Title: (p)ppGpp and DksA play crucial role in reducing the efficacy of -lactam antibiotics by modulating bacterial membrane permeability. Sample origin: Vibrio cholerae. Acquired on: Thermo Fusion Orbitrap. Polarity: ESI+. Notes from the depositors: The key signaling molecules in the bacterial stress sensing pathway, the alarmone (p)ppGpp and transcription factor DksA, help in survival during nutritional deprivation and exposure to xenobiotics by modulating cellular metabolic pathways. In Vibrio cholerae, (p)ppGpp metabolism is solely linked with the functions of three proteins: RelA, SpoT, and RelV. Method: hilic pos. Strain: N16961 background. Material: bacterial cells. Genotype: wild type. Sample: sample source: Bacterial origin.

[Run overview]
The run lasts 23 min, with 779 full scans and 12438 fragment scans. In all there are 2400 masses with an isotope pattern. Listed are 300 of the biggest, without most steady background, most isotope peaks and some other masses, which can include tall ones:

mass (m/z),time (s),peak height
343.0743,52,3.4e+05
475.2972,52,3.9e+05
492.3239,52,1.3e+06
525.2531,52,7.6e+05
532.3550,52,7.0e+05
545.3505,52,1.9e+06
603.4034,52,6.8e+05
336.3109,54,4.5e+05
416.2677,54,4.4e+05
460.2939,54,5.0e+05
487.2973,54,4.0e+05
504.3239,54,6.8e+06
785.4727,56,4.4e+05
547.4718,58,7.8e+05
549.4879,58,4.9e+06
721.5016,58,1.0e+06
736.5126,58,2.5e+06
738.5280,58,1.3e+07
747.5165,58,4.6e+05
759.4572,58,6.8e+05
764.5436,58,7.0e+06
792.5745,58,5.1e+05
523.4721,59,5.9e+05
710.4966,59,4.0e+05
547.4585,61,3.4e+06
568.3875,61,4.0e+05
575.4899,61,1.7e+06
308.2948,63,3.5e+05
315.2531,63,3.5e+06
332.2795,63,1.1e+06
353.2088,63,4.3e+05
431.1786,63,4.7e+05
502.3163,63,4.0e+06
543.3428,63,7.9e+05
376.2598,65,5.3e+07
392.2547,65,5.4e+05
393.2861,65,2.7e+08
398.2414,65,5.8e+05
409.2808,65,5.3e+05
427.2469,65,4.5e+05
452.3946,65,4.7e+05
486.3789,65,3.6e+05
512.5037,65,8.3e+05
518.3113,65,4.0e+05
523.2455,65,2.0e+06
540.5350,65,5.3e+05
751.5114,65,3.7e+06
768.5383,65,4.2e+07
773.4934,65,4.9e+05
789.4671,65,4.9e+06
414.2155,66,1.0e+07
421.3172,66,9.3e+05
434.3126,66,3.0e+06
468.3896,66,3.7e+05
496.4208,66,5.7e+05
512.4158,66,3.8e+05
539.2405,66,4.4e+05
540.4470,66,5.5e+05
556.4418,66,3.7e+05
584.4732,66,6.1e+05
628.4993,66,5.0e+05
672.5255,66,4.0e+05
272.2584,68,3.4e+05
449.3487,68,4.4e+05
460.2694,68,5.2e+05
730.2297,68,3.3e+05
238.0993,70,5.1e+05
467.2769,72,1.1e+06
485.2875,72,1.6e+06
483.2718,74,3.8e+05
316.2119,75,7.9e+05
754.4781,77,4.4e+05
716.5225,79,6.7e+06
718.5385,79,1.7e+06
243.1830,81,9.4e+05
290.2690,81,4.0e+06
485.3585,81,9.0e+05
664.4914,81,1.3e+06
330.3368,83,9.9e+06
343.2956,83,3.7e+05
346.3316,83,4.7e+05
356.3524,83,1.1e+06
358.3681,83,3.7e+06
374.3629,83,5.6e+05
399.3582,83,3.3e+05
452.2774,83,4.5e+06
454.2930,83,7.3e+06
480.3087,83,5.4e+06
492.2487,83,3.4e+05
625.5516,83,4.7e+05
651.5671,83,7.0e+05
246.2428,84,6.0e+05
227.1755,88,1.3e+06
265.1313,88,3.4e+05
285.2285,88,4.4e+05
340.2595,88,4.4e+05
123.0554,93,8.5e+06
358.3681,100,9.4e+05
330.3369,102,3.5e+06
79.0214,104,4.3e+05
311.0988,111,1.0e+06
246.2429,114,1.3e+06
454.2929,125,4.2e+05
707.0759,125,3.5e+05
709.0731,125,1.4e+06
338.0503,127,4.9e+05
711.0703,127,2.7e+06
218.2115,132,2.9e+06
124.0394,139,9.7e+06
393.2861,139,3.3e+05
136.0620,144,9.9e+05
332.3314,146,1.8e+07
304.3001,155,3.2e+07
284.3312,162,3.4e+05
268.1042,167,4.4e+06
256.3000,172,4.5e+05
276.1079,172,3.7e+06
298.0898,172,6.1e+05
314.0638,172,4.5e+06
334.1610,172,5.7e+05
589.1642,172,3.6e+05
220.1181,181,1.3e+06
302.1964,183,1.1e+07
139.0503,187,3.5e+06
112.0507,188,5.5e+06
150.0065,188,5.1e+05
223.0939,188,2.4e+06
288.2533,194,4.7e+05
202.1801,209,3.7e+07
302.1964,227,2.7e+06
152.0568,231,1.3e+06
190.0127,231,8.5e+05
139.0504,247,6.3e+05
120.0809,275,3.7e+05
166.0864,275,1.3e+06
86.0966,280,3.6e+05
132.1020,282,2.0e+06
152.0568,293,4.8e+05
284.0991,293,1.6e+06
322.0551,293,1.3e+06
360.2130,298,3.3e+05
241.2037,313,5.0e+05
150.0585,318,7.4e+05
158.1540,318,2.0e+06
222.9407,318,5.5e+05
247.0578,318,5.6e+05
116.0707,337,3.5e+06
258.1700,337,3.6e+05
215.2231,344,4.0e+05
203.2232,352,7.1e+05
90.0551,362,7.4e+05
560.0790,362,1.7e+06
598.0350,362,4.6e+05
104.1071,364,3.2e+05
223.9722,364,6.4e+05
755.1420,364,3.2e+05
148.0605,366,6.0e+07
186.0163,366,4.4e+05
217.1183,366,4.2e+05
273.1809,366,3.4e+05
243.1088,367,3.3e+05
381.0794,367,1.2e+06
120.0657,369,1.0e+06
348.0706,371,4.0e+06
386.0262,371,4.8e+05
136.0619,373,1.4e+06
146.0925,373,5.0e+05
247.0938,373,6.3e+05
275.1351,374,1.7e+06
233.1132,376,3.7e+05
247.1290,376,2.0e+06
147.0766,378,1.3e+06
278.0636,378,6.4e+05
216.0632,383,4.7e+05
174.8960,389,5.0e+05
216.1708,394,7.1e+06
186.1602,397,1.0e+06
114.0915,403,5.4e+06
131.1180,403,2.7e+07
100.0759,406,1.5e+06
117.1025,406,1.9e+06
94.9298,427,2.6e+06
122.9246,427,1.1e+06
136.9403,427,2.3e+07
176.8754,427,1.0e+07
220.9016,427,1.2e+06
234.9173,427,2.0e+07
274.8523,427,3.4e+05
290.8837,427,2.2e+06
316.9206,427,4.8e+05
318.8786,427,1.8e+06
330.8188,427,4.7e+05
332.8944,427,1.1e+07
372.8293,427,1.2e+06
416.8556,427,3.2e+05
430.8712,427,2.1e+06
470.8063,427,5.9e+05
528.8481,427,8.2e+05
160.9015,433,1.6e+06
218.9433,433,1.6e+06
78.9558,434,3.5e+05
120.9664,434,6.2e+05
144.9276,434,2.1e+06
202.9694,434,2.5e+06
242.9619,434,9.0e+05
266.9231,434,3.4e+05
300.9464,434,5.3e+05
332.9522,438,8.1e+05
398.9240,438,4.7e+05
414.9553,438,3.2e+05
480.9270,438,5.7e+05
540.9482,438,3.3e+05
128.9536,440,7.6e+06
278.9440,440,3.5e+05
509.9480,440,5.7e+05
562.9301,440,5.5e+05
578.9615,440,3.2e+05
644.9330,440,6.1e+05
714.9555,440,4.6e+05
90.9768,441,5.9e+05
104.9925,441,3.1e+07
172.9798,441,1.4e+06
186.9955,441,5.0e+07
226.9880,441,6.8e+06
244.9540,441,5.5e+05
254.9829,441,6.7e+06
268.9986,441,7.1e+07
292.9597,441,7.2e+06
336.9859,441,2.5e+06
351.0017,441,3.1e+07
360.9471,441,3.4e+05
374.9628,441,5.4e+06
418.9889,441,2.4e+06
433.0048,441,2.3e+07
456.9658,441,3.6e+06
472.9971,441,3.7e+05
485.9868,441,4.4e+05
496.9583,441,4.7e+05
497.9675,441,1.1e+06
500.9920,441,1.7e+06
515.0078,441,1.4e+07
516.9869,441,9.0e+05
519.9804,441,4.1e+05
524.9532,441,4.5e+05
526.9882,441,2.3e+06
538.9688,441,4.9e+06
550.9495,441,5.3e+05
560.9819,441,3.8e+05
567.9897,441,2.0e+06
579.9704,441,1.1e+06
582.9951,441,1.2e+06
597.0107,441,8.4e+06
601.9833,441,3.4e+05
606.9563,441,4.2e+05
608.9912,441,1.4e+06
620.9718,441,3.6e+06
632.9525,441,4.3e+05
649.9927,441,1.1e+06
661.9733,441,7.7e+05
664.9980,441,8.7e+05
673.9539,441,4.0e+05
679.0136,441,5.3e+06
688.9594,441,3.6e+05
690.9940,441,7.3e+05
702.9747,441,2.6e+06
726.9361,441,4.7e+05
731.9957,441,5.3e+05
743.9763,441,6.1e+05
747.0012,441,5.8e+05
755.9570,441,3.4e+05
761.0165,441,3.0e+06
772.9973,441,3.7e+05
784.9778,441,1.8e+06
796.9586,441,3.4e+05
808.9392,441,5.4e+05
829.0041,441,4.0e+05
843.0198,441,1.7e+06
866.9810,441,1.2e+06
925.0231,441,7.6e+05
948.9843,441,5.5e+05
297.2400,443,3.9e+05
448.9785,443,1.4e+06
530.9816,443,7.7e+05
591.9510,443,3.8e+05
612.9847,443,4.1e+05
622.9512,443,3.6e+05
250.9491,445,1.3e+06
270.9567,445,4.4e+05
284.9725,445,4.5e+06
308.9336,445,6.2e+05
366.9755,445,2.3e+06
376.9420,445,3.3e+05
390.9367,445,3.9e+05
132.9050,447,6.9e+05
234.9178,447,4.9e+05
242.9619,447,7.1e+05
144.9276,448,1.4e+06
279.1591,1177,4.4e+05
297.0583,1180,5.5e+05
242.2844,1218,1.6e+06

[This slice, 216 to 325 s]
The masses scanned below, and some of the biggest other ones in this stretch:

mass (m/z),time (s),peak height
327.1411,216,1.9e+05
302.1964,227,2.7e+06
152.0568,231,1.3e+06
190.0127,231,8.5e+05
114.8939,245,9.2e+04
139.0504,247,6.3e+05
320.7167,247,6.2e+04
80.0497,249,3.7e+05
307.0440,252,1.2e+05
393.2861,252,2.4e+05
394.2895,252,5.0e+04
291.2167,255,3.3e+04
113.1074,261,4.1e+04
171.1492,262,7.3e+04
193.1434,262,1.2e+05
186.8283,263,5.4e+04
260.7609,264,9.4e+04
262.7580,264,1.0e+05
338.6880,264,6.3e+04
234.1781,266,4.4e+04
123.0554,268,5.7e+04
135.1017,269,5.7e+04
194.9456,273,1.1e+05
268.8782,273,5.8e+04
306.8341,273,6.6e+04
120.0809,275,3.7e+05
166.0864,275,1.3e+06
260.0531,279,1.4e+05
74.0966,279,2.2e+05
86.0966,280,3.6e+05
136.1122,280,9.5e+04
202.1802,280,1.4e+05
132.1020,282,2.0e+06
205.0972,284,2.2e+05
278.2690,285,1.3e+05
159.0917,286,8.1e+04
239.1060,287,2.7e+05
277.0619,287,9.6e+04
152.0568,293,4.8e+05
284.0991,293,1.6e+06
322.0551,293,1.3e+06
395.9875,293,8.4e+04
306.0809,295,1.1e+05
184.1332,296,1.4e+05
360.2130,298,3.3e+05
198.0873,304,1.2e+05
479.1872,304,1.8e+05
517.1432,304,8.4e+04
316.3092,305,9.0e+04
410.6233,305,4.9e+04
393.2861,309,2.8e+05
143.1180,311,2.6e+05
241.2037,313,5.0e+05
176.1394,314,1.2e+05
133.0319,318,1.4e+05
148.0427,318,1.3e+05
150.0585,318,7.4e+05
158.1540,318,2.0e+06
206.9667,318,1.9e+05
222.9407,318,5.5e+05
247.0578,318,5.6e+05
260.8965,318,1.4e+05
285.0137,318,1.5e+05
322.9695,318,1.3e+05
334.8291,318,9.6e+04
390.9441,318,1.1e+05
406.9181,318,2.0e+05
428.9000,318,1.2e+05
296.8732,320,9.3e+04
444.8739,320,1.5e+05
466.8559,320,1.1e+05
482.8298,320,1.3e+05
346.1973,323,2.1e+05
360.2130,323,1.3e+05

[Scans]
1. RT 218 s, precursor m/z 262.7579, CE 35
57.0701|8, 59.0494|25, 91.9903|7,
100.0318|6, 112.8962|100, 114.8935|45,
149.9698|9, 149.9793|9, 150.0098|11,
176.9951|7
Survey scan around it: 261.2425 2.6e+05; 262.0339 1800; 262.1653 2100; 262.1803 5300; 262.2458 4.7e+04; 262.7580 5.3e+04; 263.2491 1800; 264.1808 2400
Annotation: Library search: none. No formula scored well. By mass alone: 59.0494 C3H7O+, 57.0701 C4H9+. The spectrum may be mixed.

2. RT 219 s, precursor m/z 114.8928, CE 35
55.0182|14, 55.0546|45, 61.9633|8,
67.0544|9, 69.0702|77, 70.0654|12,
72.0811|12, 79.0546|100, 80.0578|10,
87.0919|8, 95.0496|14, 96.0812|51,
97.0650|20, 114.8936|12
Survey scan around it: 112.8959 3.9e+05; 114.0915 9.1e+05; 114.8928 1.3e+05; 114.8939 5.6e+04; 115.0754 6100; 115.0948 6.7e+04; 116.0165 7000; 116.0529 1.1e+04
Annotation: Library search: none. No formula scored well. The spectrum may be mixed.

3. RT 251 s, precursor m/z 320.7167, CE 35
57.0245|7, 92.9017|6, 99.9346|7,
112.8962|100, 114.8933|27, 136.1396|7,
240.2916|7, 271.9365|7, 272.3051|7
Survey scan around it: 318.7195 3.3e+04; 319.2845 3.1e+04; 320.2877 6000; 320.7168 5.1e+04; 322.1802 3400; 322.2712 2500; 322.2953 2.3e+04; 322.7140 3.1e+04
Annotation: Reads as inorganic or metal-containing ion.

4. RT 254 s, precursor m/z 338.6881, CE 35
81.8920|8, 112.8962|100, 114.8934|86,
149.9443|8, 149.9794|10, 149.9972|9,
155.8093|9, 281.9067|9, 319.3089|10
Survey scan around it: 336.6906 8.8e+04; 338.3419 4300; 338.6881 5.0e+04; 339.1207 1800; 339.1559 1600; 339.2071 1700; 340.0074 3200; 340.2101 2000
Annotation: Reads as inorganic or metal-containing ion.

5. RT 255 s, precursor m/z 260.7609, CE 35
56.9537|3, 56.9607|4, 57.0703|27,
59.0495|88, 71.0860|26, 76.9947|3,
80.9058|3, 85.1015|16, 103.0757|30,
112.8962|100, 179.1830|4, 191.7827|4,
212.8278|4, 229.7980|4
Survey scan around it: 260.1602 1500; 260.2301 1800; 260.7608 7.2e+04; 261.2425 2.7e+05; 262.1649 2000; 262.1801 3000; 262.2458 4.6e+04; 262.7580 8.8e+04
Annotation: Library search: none. No formula scored well. By mass alone: 59.0495 C3H7O+, 57.0703 C4H9+. The spectrum may be mixed.

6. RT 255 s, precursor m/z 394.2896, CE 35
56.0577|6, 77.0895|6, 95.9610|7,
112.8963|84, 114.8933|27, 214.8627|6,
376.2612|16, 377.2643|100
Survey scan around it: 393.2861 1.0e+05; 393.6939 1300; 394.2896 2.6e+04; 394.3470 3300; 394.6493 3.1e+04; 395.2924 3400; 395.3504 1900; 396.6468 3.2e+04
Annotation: Tentative composition C21H37N4O3+. What was isolated is the M+1 isotope of that ion. The spectrum may be mixed.

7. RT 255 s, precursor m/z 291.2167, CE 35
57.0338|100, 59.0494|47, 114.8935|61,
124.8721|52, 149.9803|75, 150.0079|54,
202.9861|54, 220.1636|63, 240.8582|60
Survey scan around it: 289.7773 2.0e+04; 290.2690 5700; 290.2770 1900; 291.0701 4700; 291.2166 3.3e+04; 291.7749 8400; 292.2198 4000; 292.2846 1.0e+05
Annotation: Tentative composition C15H31O5+. Much of the strong signal is not assigned to this ion.

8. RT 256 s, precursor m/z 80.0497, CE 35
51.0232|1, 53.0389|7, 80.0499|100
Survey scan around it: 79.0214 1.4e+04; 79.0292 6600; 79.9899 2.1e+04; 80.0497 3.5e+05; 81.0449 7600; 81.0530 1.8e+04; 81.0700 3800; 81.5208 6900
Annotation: Composition C5H6N+; not identified further.
Peak formulas, by exact mass:
  m/z 51.0232 C4H3+ (loss of CH3N)
  m/z 53.0389 C4H5+ (loss of HCN)
  m/z 80.0499 C5H6N+ precursor

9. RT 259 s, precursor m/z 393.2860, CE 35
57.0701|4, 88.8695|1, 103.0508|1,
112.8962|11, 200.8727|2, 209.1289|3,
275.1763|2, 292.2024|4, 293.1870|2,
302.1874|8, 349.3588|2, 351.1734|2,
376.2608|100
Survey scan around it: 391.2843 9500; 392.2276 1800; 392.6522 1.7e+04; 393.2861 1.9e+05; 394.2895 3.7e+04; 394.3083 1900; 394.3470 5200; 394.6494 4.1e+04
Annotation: Tentatively CC(C)(C)C(=O)Nc1cc(NC(=O)C(C)(C)C)cc(NC(=O)C(C)(C)C)c1 or a related isomer (C21H33N3O3, [M+NH4]+). Likely class: Benzene and substituted derivatives.
Possible structures for C21H33N3O3 [M+NH4]+ (probability):
  CC(C)(C)C(=O)Nc1cc(NC(=O)C(C)(C)C)cc(NC(=O)C(C)(C)C)c1 36%
  other 64%
Peak formulas, by exact mass:
  m/z 57.0701 C4H9+
  m/z 292.2024 C16H26N3O2+
  m/z 376.2608 C21H34N3O3+ (loss of NH3)

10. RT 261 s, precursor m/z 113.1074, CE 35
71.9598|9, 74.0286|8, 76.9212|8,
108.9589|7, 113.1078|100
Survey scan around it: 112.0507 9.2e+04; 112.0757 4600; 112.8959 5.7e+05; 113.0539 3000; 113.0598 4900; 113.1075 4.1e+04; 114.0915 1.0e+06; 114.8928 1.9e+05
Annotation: Ion C6H13N2+, likely [M+H]+ of C6H12N2; structure open. The spectrum may be mixed.

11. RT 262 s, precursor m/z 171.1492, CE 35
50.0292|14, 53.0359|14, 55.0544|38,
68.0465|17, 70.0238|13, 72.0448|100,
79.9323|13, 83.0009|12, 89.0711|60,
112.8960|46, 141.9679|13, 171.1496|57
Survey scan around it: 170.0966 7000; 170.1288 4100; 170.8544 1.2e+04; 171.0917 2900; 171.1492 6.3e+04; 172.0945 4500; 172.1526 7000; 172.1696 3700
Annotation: Tentatively 3-Cyclohexyl-1,1-dimethylurea, CN(C)C(=O)NC1CCCCC1 (C9H18N2O, [M+H]+). A better scan would help confirm this.
Possible structures for C9H18N2O [M+H]+ (probability):
  3-Cyclohexyl-1,1-dimethylurea, CN(C)C(=O)NC1CCCCC1 51%
  other 49%
Peak formulas, by exact mass:
  m/z 55.0544 C4H7+
  m/z 72.0448 C3H6NO+ (loss of C6H13N)
  m/z 89.0711 C3H9N2O+ (loss of C6H10)
  m/z 171.1496 C9H19N2O+ precursor

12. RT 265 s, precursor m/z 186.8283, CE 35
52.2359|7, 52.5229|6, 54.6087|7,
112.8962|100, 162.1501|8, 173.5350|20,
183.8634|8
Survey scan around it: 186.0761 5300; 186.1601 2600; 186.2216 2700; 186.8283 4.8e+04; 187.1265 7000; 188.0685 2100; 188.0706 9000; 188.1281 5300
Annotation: Reads as inorganic or metal-containing ion. A better scan would help confirm this.

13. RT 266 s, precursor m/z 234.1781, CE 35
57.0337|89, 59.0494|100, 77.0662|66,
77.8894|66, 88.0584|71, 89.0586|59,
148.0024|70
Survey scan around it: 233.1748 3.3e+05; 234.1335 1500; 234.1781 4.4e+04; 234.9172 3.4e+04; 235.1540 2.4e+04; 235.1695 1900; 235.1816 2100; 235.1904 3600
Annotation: Composition C12H25O4+; not identified further. What was isolated is the M+1 isotope of that ion.

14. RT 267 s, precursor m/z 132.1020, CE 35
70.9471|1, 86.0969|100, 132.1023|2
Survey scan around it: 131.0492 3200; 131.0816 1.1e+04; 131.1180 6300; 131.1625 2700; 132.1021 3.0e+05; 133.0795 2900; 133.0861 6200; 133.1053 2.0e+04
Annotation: Ion C6H14NO2+, likely [M+H]+ of C6H13NO2; structure open.
Possible structures for C6H13NO2 [M+H]+ (probability):
  Leucine, CC(C)CC(N)C(=O)O 34%
  Isoleucine, CCC(C)C(N)C(=O)O 6%
  other 60%
Peak formulas, by exact mass:
  m/z 86.0969 C5H12N+ (loss of CH2O2)
  m/z 132.1023 C6H14NO2+ precursor

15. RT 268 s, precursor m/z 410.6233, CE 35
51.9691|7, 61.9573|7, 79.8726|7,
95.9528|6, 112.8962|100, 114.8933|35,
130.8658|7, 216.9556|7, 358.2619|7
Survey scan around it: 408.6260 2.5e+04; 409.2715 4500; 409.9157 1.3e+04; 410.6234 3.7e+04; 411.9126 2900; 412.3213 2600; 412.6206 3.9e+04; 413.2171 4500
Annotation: Reads as inorganic or metal-containing ion.

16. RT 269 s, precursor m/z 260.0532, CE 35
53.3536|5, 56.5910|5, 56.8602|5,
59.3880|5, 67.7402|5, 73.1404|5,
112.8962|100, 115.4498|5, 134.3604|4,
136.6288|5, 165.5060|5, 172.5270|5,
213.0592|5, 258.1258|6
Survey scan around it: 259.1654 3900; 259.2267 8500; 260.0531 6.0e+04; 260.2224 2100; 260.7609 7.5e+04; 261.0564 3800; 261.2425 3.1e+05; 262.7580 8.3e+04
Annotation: Tentative composition C8H15KNO6+. Another ion of the same compound would help confirm this. Much of the strong signal is not assigned to this ion. The spectrum may be mixed.

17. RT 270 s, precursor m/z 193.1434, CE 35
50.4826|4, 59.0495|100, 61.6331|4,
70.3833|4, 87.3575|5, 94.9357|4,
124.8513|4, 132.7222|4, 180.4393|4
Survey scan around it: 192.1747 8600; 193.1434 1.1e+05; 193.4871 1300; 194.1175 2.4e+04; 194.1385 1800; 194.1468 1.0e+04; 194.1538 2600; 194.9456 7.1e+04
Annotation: Composition C9H21O4+; not identified further.
Peak formulas, by exact mass:
  m/z 59.0495 C3H7O+

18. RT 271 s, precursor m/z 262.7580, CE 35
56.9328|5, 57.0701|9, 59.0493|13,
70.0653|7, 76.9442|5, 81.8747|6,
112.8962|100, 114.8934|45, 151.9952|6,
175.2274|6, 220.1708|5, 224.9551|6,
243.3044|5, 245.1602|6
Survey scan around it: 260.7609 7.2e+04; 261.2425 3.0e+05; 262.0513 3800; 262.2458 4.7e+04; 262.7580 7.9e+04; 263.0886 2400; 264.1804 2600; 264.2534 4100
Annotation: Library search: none. No formula scored well. By mass alone: 59.0493 C3H7O+, 57.0701 C4H9+.

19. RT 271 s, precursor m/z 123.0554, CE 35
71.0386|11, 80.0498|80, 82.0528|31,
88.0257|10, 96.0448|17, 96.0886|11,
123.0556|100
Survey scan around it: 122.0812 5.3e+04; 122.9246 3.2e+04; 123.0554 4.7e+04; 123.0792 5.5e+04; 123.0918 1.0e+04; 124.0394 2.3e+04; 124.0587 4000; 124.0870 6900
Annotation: Tentatively Nicotinamide, NC(=O)c1cccnc1 (C6H6N2O, [M+H]+). The spectrum may be mixed.
Possible structures for C6H6N2O [M+H]+ (probability):
  Nicotinamide, NC(=O)c1cccnc1 61%
  Isonicotinamide, NC(=O)c1ccncc1 26%
  other 13%
Peak formulas, by exact mass:
  m/z 80.0498 C5H6N+ (loss of HNCO)
  m/z 96.0448 C5H6NO+ (loss of HCN)
  m/z 123.0556 C6H7N2O+ precursor

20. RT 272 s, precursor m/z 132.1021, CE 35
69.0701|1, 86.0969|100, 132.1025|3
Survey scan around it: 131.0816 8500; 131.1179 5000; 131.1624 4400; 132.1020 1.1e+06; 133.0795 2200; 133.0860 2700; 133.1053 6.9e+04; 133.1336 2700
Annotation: Ion C6H14NO2+, likely [M+H]+ of C6H13NO2; structure open. Likely class: Carboxylic acids and derivatives.
Possible structures for C6H13NO2 [M+H]+ (probability):
  Leucine, CC(C)CC(N)C(=O)O 47%
  Isoleucine, CCC(C)C(N)C(=O)O 12%
  Norleucine, CCCCC(N)C(=O)O 3%
  other 38%
Peak formulas, by exact mass:
  m/z 86.0969 C5H12N+ (loss of CH2O2)
  m/z 132.1025 C6H14NO2+ precursor

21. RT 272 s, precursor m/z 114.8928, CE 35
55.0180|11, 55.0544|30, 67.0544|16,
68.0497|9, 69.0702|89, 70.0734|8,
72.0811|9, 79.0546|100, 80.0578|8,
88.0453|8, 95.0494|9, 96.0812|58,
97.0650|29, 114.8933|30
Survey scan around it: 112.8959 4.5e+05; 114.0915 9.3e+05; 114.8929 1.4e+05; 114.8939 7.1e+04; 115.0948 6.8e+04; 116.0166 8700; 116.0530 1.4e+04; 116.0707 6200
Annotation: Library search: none. No formula scored well. The spectrum may be mixed.

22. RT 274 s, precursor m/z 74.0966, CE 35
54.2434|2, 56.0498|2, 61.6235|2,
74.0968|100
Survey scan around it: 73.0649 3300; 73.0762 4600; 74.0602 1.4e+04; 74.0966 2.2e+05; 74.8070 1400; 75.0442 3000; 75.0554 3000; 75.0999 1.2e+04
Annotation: Tentative composition C4H12N+. A better scan would help confirm this.

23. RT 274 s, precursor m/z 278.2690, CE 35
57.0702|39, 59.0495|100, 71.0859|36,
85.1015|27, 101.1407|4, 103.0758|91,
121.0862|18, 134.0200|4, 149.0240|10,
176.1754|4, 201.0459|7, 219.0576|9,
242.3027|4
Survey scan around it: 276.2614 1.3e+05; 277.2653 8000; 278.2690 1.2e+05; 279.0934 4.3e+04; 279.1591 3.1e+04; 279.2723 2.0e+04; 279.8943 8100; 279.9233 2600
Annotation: Tentatively 1-[2-(2-methoxyethoxy)ethoxy]decane, CCCCCCCCCCOCCOCCOC or a related isomer (C15H32O3, [M+NH4]+).
Peak formulas, by exact mass:
  m/z 57.0702 C4H9+
  m/z 59.0495 C3H7O+
  m/z 71.0859 C5H11+
  m/z 85.1015 C6H13+
  m/z 103.0758 C5H11O2+
  m/z 121.0862 C5H13O3+

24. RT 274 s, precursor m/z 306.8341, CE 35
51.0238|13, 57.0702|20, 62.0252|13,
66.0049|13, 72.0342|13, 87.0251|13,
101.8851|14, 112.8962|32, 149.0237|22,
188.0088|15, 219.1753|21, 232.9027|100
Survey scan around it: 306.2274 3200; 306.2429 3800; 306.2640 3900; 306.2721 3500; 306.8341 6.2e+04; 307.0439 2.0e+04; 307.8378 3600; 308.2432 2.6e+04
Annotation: Reads as inorganic or metal-containing ion. A better scan would help confirm this.

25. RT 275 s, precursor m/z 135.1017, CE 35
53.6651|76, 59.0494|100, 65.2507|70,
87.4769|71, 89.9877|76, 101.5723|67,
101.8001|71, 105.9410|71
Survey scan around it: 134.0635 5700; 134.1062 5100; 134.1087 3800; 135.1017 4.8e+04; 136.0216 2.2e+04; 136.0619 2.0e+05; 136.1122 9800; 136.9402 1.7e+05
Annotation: Ion C6H15O3+, likely [M+H]+ of C6H14O3; structure open. Much of the strong signal is not assigned to this ion.

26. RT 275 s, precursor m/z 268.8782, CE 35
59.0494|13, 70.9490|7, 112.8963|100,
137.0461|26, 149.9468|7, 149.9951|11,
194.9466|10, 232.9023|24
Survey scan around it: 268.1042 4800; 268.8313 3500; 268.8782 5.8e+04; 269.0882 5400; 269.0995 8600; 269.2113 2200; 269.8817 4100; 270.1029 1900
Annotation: Reads as inorganic or metal-containing ion.

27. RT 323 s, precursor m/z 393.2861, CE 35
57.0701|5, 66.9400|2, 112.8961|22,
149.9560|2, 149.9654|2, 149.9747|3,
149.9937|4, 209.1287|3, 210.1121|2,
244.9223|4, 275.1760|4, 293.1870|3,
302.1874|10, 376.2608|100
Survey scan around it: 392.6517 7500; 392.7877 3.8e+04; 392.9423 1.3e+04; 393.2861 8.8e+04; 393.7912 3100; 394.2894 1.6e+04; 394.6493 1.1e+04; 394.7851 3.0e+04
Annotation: Tentatively CC(C)(C)C(=O)Nc1cc(NC(=O)C(C)(C)C)cc(NC(=O)C(C)(C)C)c1 or a related isomer (C21H33N3O3, [M+NH4]+).
Possible structures for C21H33N3O3 [M+NH4]+ (probability):
  CC(C)(C)C(=O)Nc1cc(NC(=O)C(C)(C)C)cc(NC(=O)C(C)(C)C)c1 36%
  other 64%
Peak formulas, by exact mass:
  m/z 57.0701 C4H9+
  m/z 275.1760 C16H23N2O2+
  m/z 376.2608 C21H34N3O3+ (loss of NH3)

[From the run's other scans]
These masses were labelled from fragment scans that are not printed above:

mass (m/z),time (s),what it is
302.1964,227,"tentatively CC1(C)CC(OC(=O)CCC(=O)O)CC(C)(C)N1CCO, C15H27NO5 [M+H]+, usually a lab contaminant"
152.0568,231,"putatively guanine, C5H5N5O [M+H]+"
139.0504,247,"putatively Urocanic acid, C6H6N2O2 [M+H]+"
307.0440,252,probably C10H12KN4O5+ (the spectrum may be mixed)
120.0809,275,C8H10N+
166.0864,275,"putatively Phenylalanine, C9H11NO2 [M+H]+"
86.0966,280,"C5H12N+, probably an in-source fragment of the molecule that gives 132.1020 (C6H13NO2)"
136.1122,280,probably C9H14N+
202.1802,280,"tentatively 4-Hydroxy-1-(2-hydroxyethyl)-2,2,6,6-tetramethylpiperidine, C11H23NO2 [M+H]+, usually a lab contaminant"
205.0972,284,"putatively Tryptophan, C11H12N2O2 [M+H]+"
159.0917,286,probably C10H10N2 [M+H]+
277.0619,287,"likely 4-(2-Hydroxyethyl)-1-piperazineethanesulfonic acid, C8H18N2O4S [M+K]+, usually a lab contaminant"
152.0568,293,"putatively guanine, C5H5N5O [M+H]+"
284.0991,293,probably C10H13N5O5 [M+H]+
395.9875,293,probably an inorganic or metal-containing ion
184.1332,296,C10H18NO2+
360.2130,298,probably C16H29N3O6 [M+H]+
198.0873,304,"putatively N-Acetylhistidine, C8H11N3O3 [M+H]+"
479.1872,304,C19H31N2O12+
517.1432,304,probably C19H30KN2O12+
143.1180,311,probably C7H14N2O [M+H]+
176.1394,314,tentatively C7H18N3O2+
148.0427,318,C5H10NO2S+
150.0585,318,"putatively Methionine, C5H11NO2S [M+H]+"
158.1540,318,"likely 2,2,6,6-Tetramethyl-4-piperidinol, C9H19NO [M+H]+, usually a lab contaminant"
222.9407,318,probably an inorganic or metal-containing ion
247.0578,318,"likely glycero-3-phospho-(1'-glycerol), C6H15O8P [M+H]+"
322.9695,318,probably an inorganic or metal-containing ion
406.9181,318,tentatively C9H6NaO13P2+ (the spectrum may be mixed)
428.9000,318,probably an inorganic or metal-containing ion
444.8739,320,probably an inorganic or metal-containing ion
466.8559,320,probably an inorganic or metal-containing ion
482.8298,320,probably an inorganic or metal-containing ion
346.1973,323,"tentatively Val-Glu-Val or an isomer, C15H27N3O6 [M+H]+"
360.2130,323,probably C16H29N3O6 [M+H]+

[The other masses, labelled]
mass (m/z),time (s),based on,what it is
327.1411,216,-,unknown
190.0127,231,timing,probably [M+K]+ of the molecule that gives 152.0568 (putatively guanine)
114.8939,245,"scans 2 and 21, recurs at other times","unknown (perhaps background, or a peak's tail)"
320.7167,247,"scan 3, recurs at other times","probably an inorganic or metal-containing ion (perhaps background, or a peak's tail)"
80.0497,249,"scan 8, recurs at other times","C5H6N+ (perhaps background, or a peak's tail)"
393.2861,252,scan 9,"tentatively CC(C)(C)C(=O)Nc1cc(NC(=O)C(C)(C)C)cc(NC(=O)C(C)(C)C)c1 or an isomer, C21H33N3O3 [M+NH4]+, usually a lab contaminant"
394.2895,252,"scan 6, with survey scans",probably an isotope peak of 393.2861
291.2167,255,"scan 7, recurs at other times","tentatively C15H31O5+ (the spectrum may be mixed) (perhaps background, or a peak's tail)"
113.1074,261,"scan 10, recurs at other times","probably C6H12N2 [M+H]+ (the spectrum may be mixed) (perhaps background, or a peak's tail)"
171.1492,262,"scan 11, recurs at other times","tentatively 3-Cyclohexyl-1,1-dimethylurea, C9H18N2O [M+H]+ (perhaps background, or a peak's tail)"
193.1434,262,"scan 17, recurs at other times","C9H21O4+ (perhaps background, or a peak's tail)"
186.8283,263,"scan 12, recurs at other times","probably an inorganic or metal-containing ion (perhaps background, or a peak's tail)"
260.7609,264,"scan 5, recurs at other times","unknown (perhaps background, or a peak's tail)"
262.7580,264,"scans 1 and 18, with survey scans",probably an isotope peak of 260.7609
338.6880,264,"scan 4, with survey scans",probably an isotope peak of 336.6907
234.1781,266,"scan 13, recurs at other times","perhaps an isotope peak of C12H25O4+ (perhaps background, or a peak's tail)"
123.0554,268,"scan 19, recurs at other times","tentatively Nicotinamide, C6H6N2O [M+H]+ (the spectrum may be mixed) (perhaps background, or a peak's tail)"
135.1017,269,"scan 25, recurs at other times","probably C6H14O3 [M+H]+ (the spectrum may be mixed) (perhaps background, or a peak's tail)"
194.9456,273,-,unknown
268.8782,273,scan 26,probably an inorganic or metal-containing ion
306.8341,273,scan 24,probably an inorganic or metal-containing ion
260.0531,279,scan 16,tentatively C8H15KNO6+ (the spectrum may be mixed)
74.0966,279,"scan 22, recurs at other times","tentatively C4H12N+ (perhaps background, or a peak's tail)"
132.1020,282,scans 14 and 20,probably C6H13NO2 [M+H]+
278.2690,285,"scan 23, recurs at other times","tentatively 1-[2-(2-methoxyethoxy)ethoxy]decane or an isomer, C15H32O3 [M+NH4]+, usually a lab contaminant (perhaps background, or a peak's tail)"
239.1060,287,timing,"probably [M+H]+ of the molecule that gives 277.0619 (C8H18N2O4S), usually a lab contaminant"
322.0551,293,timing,probably [M+K]+ of the molecule that gives 284.0991 (C10H13N5O5)
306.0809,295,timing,probably [M+Na]+ of the molecule that gives 284.0991 (C10H13N5O5)
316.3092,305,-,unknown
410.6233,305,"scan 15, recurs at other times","probably an inorganic or metal-containing ion (perhaps background, or a peak's tail)"
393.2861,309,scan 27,"tentatively CC(C)(C)C(=O)Nc1cc(NC(=O)C(C)(C)C)cc(NC(=O)C(C)(C)C)c1 or an isomer, C21H33N3O3 [M+NH4]+, usually a lab contaminant"
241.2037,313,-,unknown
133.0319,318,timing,probably [M+H-NH3]+ of the molecule that gives 150.0585 (putatively Methionine)
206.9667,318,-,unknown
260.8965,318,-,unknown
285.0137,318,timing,probably [M+K]+ of the molecule that gives 247.0578 (likely glycero-3-phospho-(1'-glycerol))
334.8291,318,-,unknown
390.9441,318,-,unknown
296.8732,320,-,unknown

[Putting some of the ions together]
- At 231 s, 2 masses probably come from one molecule, putatively guanine (C5H5N5O): 152.0568 [M+H]+ and 190.0127 [M+K]+.
- At 282 s, 2 masses probably come from one molecule, C6H13NO2: 132.1020 [M+H]+ and 86.0966 fragment.
- At 287 s, 2 masses probably come from one molecule, likely 4-(2-Hydroxyethyl)-1-piperazineethanesulfonic acid (C8H18N2O4S), usually a lab contaminant: 277.0619 [M+K]+ and 239.1060 [M+H]+.
- At 293 s, 3 masses probably come from one molecule, C10H13N5O5: 284.0991 [M+H]+, 306.0809 [M+Na]+ and 322.0551 [M+K]+.
- At 318 s, 2 masses probably come from one molecule, putatively Methionine (C5H11NO2S): 150.0585 [M+H]+ and 133.0319 [M+H-NH3]+.
- At 318 s, 2 masses probably come from one molecule, likely glycero-3-phospho-(1'-glycerol) (C6H15O8P): 247.0578 [M+H]+ and 285.0137 [M+K]+.